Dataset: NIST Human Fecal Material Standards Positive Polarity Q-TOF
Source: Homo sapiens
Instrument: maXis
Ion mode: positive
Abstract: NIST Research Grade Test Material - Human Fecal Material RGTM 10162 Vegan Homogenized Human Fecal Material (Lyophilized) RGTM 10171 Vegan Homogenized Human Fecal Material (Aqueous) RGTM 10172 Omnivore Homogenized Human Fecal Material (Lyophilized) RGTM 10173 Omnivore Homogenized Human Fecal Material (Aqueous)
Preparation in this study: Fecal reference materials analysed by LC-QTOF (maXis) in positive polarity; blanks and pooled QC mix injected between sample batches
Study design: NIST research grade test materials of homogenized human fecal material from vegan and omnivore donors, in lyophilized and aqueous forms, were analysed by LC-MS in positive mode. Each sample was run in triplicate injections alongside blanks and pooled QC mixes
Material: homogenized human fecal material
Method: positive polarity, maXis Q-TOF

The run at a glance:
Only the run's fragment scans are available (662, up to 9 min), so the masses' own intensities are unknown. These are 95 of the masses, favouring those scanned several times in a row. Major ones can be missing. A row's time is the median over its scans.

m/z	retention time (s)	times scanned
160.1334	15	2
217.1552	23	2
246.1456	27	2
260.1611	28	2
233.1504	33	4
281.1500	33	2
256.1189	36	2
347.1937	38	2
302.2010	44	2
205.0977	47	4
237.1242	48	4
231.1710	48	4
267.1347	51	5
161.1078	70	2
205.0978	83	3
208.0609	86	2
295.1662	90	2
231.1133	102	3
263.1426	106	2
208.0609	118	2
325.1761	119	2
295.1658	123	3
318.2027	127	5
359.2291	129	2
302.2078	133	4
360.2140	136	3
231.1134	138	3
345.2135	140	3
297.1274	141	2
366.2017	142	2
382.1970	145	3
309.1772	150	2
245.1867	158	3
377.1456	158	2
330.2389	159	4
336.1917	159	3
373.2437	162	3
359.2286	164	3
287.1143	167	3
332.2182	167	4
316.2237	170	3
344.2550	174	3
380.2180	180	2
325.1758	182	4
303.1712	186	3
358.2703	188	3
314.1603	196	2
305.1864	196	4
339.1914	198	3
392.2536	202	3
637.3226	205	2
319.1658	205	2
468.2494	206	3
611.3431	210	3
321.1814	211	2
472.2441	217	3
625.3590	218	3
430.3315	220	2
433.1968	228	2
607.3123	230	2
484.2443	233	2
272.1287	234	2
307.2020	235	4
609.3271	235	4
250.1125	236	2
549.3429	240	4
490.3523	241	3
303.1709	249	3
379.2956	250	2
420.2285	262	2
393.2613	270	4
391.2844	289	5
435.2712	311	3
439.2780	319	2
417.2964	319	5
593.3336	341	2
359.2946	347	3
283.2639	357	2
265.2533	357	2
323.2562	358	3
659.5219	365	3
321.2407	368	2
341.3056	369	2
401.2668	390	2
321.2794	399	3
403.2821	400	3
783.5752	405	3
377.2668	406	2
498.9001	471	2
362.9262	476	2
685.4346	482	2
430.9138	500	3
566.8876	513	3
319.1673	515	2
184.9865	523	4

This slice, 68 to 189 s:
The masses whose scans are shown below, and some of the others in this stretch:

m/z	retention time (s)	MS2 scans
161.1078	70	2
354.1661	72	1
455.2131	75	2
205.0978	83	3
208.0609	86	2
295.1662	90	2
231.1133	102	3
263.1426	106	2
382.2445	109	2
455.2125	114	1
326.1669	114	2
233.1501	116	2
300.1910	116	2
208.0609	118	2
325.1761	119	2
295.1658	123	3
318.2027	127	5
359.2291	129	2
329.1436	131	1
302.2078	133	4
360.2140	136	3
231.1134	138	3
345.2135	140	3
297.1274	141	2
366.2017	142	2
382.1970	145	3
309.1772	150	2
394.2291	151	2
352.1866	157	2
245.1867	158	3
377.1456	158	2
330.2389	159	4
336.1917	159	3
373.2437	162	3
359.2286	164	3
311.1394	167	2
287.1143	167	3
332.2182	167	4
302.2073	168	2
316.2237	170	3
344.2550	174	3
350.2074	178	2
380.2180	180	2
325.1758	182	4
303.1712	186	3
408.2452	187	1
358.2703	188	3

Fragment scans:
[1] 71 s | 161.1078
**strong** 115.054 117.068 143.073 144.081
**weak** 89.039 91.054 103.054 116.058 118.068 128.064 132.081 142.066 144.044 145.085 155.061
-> Likely Tryptamine, NCCc1c[nH]c2ccccc12 (C10H12N2, [M+H]+). Confidence 0.83.
Ranked candidates for C10H12N2 [M+H]+:
- Tryptamine, NCCc1c[nH]c2ccccc12 (0.83)
- something else (0.17)
Assigned peaks:
- m/z 144.081 C10H10N+
- m/z 143.073 C10H9N+•
- m/z 115.054 C9H7+
- m/z 103.054 C8H7+
- m/z 91.054 C7H7+

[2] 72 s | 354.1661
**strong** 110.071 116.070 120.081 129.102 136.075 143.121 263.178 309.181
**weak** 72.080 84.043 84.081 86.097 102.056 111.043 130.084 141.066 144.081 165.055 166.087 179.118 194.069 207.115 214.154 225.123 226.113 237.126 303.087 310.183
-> Precursor loses C5H7NO3 to 225.123. Small ions: 166.087 C9H12NO2+, 144.081 C10H10N+, 116.070 C5H10NO2+, 110.071 C5H8N3+, 102.056 C4H8NO2+, 86.097 C5H12N+, 84.081 C5H10N+, 72.080 C4H10N+. Possible markers: 110.071 (histidine immonium).

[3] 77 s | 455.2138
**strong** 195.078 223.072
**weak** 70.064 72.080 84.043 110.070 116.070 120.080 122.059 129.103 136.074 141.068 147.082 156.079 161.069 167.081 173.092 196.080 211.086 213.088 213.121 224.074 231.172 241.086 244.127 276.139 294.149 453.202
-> Tentative composition C20H31N4O8+. The call may need more than this one scan. Confidence 0.65.
Assigned peaks:
- m/z 294.149 C19H20NO2+
- m/z 231.172 C11H23N2O3+
- m/z 223.072 C10H11N2O4+
- m/z 213.088 C9H13N2O4+
- m/z 195.078 C12H9N3+•
- m/z 129.103 C6H13N2O+
- m/z 122.059 C7H8NO+
- m/z 116.070 C5H10NO2+

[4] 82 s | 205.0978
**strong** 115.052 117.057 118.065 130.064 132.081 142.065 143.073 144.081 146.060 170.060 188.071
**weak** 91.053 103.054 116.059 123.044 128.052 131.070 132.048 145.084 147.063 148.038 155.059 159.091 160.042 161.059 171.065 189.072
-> C11H12N2O2, seen as [M+H]+. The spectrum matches Tryptophan, NC(Cc1c[nH]c2ccccc12)C(=O)O (MSI level 2).
Assigned peaks:
- m/z 188.071 C11H10NO2+
- m/z 170.060 C11H8NO+
- m/z 159.091 C10H11N2+ tryptophan immonium
- m/z 146.060 C9H8NO+
- m/z 144.081 C10H10N+
- m/z 143.073 C10H9N+•
- m/z 142.065 C10H8N+
- m/z 132.081 C9H10N+
- m/z 130.064 C9H8N+ indolylmethyl (quinolinium)
- m/z 118.065 C8H8N+
- m/z 117.057 C8H7N+•
- m/z 91.053 C7H7+

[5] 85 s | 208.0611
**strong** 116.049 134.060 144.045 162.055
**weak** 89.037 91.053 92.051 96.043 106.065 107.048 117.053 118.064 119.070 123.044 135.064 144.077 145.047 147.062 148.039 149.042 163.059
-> Likely formula C10H9NO4 ([M+H]+, ion C10H10NO4+). Confidence 1.00.
Ranked candidates for C10H9NO4 [M+H]+:
- 2-(7-hydroxy-2-oxo-1,3-dihydroindol-3-yl)acetic acid, O=C(O)CC1C(=O)Nc2c(O)cccc21 (0.14)
- 2-(6-hydroxy-2-oxo-1,3-dihydroindol-3-yl)acetic acid, O=C(O)CC1C(=O)Nc2cc(O)ccc21 (0.05)
- 2-(5-hydroxy-2-oxo-1,3-dihydroindol-3-yl)acetic acid, O=C(O)CC1C(=O)Nc2ccc(O)cc21 (in silico) (0.03)
- something else (0.78)
Assigned peaks:
- m/z 162.055 C9H8NO2+
- m/z 148.039 C8H6NO2+
- m/z 144.045 C9H6NO+
- m/z 134.060 C8H8NO+
- m/z 116.049 C8H6N+

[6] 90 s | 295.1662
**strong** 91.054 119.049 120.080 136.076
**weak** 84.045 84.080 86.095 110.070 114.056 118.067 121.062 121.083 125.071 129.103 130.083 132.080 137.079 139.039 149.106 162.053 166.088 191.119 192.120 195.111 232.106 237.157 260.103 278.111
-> C15H22N2O4, [M+H]+: H-Tyr-Leu-OH or an isomer (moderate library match). CC(C)CC(NC(=O)C(N)Cc1ccc(O)cc1)C(=O)O The spectrum does not separate it from H-Tyr-Ile-OH (CCC(C)C(NC(=O)C(N)Cc1ccc(O)cc1)C(=O)O).
Assigned peaks:
- m/z 136.076 C8H10NO+
- m/z 129.103 C6H13N2O+
- m/z 119.049 C8H7O+
- m/z 91.054 C7H7+
- m/z 86.095 C5H12N+
- m/z 84.080 C5H10N+
- m/z 84.045 C4H6NO+

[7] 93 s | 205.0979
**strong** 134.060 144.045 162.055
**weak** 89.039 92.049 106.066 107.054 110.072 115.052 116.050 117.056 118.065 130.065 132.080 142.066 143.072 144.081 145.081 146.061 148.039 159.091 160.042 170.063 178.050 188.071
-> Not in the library, but it fragments like Batoprazine (O=c1ccc2cccc(N3CCNCC3)c2o1) offset by -26.0157 = -C2H2. 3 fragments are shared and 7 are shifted. That gives C11H12N2O2 ([M+H]+). The link is tentative.
Assigned peaks:
- m/z 188.071 C11H10NO2+
- m/z 162.055 C9H8NO2+
- m/z 148.039 C8H6NO2+
- m/z 144.081 C10H10N+
- m/z 144.045 C9H6NO+
- m/z 134.060 C8H8NO+
- m/z 132.080 C9H10N+
- m/z 130.065 C9H8N+
- m/z 118.065 C8H8N+
- m/z 106.066 C7H8N+
- m/z 89.039 C7H5+

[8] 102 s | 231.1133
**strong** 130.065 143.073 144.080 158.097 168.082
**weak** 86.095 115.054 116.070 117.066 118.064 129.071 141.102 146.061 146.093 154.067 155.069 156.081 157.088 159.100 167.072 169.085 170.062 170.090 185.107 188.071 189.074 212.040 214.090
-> C13H14N2O2, seen as [M+H]+. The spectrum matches Tetrahydroharman-3-carboxylic acid, CC1NC(C(=O)O)Cc2c1[nH]c1ccccc21 (MSI level 2).
Assigned peaks:
- m/z 188.071 C11H10NO2+
- m/z 168.082 C12H10N+
- m/z 158.097 C11H12N+
- m/z 157.088 C11H11N+•
- m/z 156.081 C11H10N+
- m/z 144.080 C10H10N+
- m/z 143.073 C10H9N+•
- m/z 130.065 C9H8N+ indolylmethyl (quinolinium)
- m/z 117.066 C4H9N2O2+

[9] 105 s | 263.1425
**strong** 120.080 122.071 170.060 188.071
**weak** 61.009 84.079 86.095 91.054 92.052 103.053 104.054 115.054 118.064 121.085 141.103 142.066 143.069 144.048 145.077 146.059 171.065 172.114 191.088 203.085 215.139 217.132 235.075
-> Small ions: 141.103 C7H13N2O+, 115.054 C9H7+, 91.054 C7H7+, 86.095 C5H12N+.

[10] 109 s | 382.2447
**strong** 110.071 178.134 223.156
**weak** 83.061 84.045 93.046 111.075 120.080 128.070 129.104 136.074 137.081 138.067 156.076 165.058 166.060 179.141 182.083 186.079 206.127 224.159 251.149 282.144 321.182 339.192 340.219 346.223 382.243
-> Likely formula C18H31N5O4 ([M+H]+, ion C18H32N5O4+). Confidence 0.92.
Ranked candidates for C18H31N5O4 [M+H]+:
- CC(C)CC(NC(=O)C(CC(C)C)NC(=O)C(N)Cc1cnc[nH]1)C(=O)O (0.16)
- CCC(C)C(NC(=O)C(CC(C)C)NC(=O)C(N)Cc1cnc[nH]1)C(=O)O (0.08)
- CCC(C)C(NC(=O)C(NC(=O)C(N)Cc1cnc[nH]1)C(C)CC)C(=O)O (0.08)
- CCC(C)C(NC(=O)C(N)Cc1cnc[nH]1)C(=O)NC(CC(C)C)C(=O)O (0.06)
- something else (0.62)
Assigned peaks:
- m/z 382.243 precursor
- m/z 346.223 C18H28N5O2+
- m/z 321.182 C17H25N2O4+
- m/z 282.144 C13H20N3O4+
- m/z 251.149 C12H19N4O2+
- m/z 223.156 C11H19N4O+
- m/z 206.127 C11H16N3O+
- m/z 178.134 C10H16N3+
- m/z 156.076 C6H10N3O2+
- m/z 138.067 C6H8N3O+
- m/z 128.070 C6H10NO2+
- m/z 110.071 C5H8N3+
- m/z 93.046 C5H5N2+
- m/z 84.045 C4H6NO+
- m/z 83.061 C4H7N2+

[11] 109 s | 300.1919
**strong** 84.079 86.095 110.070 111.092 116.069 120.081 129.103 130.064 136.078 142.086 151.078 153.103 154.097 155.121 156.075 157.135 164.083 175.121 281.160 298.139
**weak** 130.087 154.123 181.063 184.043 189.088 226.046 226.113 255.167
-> Tentative composition C14H26N3O4+. A better scan would help confirm this.

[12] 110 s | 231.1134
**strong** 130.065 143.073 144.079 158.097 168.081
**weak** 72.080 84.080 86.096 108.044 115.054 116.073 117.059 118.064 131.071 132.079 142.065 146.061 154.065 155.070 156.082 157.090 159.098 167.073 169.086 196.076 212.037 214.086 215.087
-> [M+H]+, C13H14N2O2, CC1NC(C(=O)O)Cc2c1[nH]c1ccccc21, Tetrahydroharman-3-carboxylic acid [level 2].
Assigned peaks:
- m/z 214.086 C13H12NO2+
- m/z 196.076 C13H10NO+
- m/z 168.081 C12H10N+
- m/z 158.097 C11H12N+
- m/z 156.082 C11H10N+
- m/z 154.065 C11H8N+
- m/z 146.061 C9H8NO+
- m/z 143.073 C10H9N+•
- m/z 142.065 C10H8N+
- m/z 130.065 C9H8N+ indolylmethyl (quinolinium)
- m/z 118.064 C8H8N+

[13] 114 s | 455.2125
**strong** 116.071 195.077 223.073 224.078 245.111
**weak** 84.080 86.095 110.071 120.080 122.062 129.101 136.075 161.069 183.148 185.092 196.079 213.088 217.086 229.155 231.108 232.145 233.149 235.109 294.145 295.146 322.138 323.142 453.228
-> Small ions: 116.071 C5H10NO2+, 86.095 C5H12N+, 84.080 C5H10N+.

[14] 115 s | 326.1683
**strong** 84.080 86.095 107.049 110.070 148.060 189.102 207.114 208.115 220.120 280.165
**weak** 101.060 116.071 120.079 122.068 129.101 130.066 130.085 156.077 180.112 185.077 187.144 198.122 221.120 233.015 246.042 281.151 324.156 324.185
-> Small ions: 130.066 C9H8N+, 116.071 C5H10NO2+, 84.080 C5H10N+. Possible markers: 84.080 (lysine or pipecolate immonium).

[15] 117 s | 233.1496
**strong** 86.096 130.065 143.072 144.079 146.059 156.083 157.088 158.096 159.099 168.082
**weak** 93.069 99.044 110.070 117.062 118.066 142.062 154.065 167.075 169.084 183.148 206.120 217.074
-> Small ions: 86.096 C5H12N+. Possible markers: 86.096 (leucine or isoleucine immonium).

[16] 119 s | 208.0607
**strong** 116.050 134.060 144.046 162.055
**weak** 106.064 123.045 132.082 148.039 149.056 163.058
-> Likely formula C10H9NO4 ([M+H]+, ion C10H10NO4+). Confidence 0.99. Class: Indoles and derivatives.
Ranked candidates for C10H9NO4 [M+H]+:
- 2-(7-hydroxy-2-oxo-1,3-dihydroindol-3-yl)acetic acid, O=C(O)CC1C(=O)Nc2c(O)cccc21 (0.14)
- 2-(6-hydroxy-2-oxo-1,3-dihydroindol-3-yl)acetic acid, O=C(O)CC1C(=O)Nc2cc(O)ccc21 (0.05)
- 2-(5-hydroxy-2-oxo-1,3-dihydroindol-3-yl)acetic acid, O=C(O)CC1C(=O)Nc2ccc(O)cc21 (in silico) (0.03)
- something else (0.78)
Assigned peaks:
- m/z 162.055 C9H8NO2+
- m/z 148.039 C8H6NO2+
- m/z 134.060 C8H8NO+
- m/z 123.045 C7H7O2+
- m/z 116.050 C8H6N+

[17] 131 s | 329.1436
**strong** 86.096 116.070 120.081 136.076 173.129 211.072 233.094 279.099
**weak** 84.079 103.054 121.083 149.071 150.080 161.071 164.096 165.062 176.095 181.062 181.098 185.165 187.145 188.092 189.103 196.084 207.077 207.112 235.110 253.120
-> Small ions: 136.076 C8H10NO+, 116.070 C5H10NO2+, 103.054 C8H7+, 86.096 C5H12N+. Possible markers: 136.076 (tyrosine immonium), 86.096 (leucine or isoleucine immonium).

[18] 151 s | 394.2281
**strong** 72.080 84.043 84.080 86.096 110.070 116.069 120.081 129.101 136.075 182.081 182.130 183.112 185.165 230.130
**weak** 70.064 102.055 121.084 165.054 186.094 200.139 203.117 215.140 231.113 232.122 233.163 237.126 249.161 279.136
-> Small ions: 102.055 C4H8NO2+, 86.096 C5H12N+, 84.080 C5H10N+, 70.064 C4H8N+. Possible markers: 86.096 (leucine or isoleucine immonium), 84.080 (lysine or pipecolate immonium).

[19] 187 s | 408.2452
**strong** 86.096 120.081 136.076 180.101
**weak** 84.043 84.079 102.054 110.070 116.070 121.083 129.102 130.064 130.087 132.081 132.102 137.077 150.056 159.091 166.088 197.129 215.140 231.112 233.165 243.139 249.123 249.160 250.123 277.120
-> Small ions: 159.091 C10H11N2+, 116.070 C5H10NO2+, 102.054 C4H8NO2+, 86.096 C5H12N+. Possible markers: 86.096 (leucine or isoleucine immonium).

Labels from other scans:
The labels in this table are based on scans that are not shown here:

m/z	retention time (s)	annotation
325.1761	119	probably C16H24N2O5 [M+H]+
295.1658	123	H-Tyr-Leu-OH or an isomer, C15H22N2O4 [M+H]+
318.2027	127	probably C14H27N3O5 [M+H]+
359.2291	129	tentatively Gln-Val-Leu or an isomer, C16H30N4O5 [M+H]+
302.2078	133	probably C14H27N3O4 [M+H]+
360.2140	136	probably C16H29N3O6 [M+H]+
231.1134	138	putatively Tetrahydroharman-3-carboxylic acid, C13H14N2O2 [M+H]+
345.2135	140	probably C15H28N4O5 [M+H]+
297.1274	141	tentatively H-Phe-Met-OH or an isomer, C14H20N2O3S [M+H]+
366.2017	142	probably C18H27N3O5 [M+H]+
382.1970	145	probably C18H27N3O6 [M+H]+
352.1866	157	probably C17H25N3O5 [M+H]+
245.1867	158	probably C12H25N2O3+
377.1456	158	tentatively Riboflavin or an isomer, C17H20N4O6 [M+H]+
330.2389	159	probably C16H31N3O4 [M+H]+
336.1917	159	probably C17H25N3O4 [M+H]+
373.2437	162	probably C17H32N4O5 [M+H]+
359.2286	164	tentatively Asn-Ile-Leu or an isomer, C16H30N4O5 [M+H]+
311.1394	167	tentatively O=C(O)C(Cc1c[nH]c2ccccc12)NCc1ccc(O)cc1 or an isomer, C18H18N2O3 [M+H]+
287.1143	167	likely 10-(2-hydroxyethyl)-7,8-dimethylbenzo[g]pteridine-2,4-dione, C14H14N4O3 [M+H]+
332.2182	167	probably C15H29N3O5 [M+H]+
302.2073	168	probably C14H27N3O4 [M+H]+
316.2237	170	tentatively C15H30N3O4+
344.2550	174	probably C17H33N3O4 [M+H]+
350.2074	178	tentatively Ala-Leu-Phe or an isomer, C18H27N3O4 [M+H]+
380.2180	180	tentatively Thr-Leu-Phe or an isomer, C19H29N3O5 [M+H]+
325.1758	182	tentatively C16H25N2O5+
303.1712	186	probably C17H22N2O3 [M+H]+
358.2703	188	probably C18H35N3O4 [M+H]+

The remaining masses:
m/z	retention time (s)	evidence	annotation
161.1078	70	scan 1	likely Tryptamine, C10H12N2 [M+H]+
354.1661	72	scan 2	not assigned
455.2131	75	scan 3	tentatively C20H31N4O8+
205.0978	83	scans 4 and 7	putatively Tryptophan, C11H12N2O2 [M+H]+
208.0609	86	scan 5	probably C10H9NO4 [M+H]+
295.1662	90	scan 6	tentatively H-Tyr-Leu-OH or an isomer, C15H22N2O4 [M+H]+
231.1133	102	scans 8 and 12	putatively Tetrahydroharman-3-carboxylic acid, C13H14N2O2 [M+H]+
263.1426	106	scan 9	not assigned
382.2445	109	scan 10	probably C18H31N5O4 [M+H]+
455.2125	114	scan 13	not assigned
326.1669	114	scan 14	not assigned
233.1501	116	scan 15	not assigned
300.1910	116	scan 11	tentatively C14H26N3O4+
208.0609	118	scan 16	probably C10H9NO4 [M+H]+
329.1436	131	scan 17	not assigned
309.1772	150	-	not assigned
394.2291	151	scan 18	not assigned
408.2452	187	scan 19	not assigned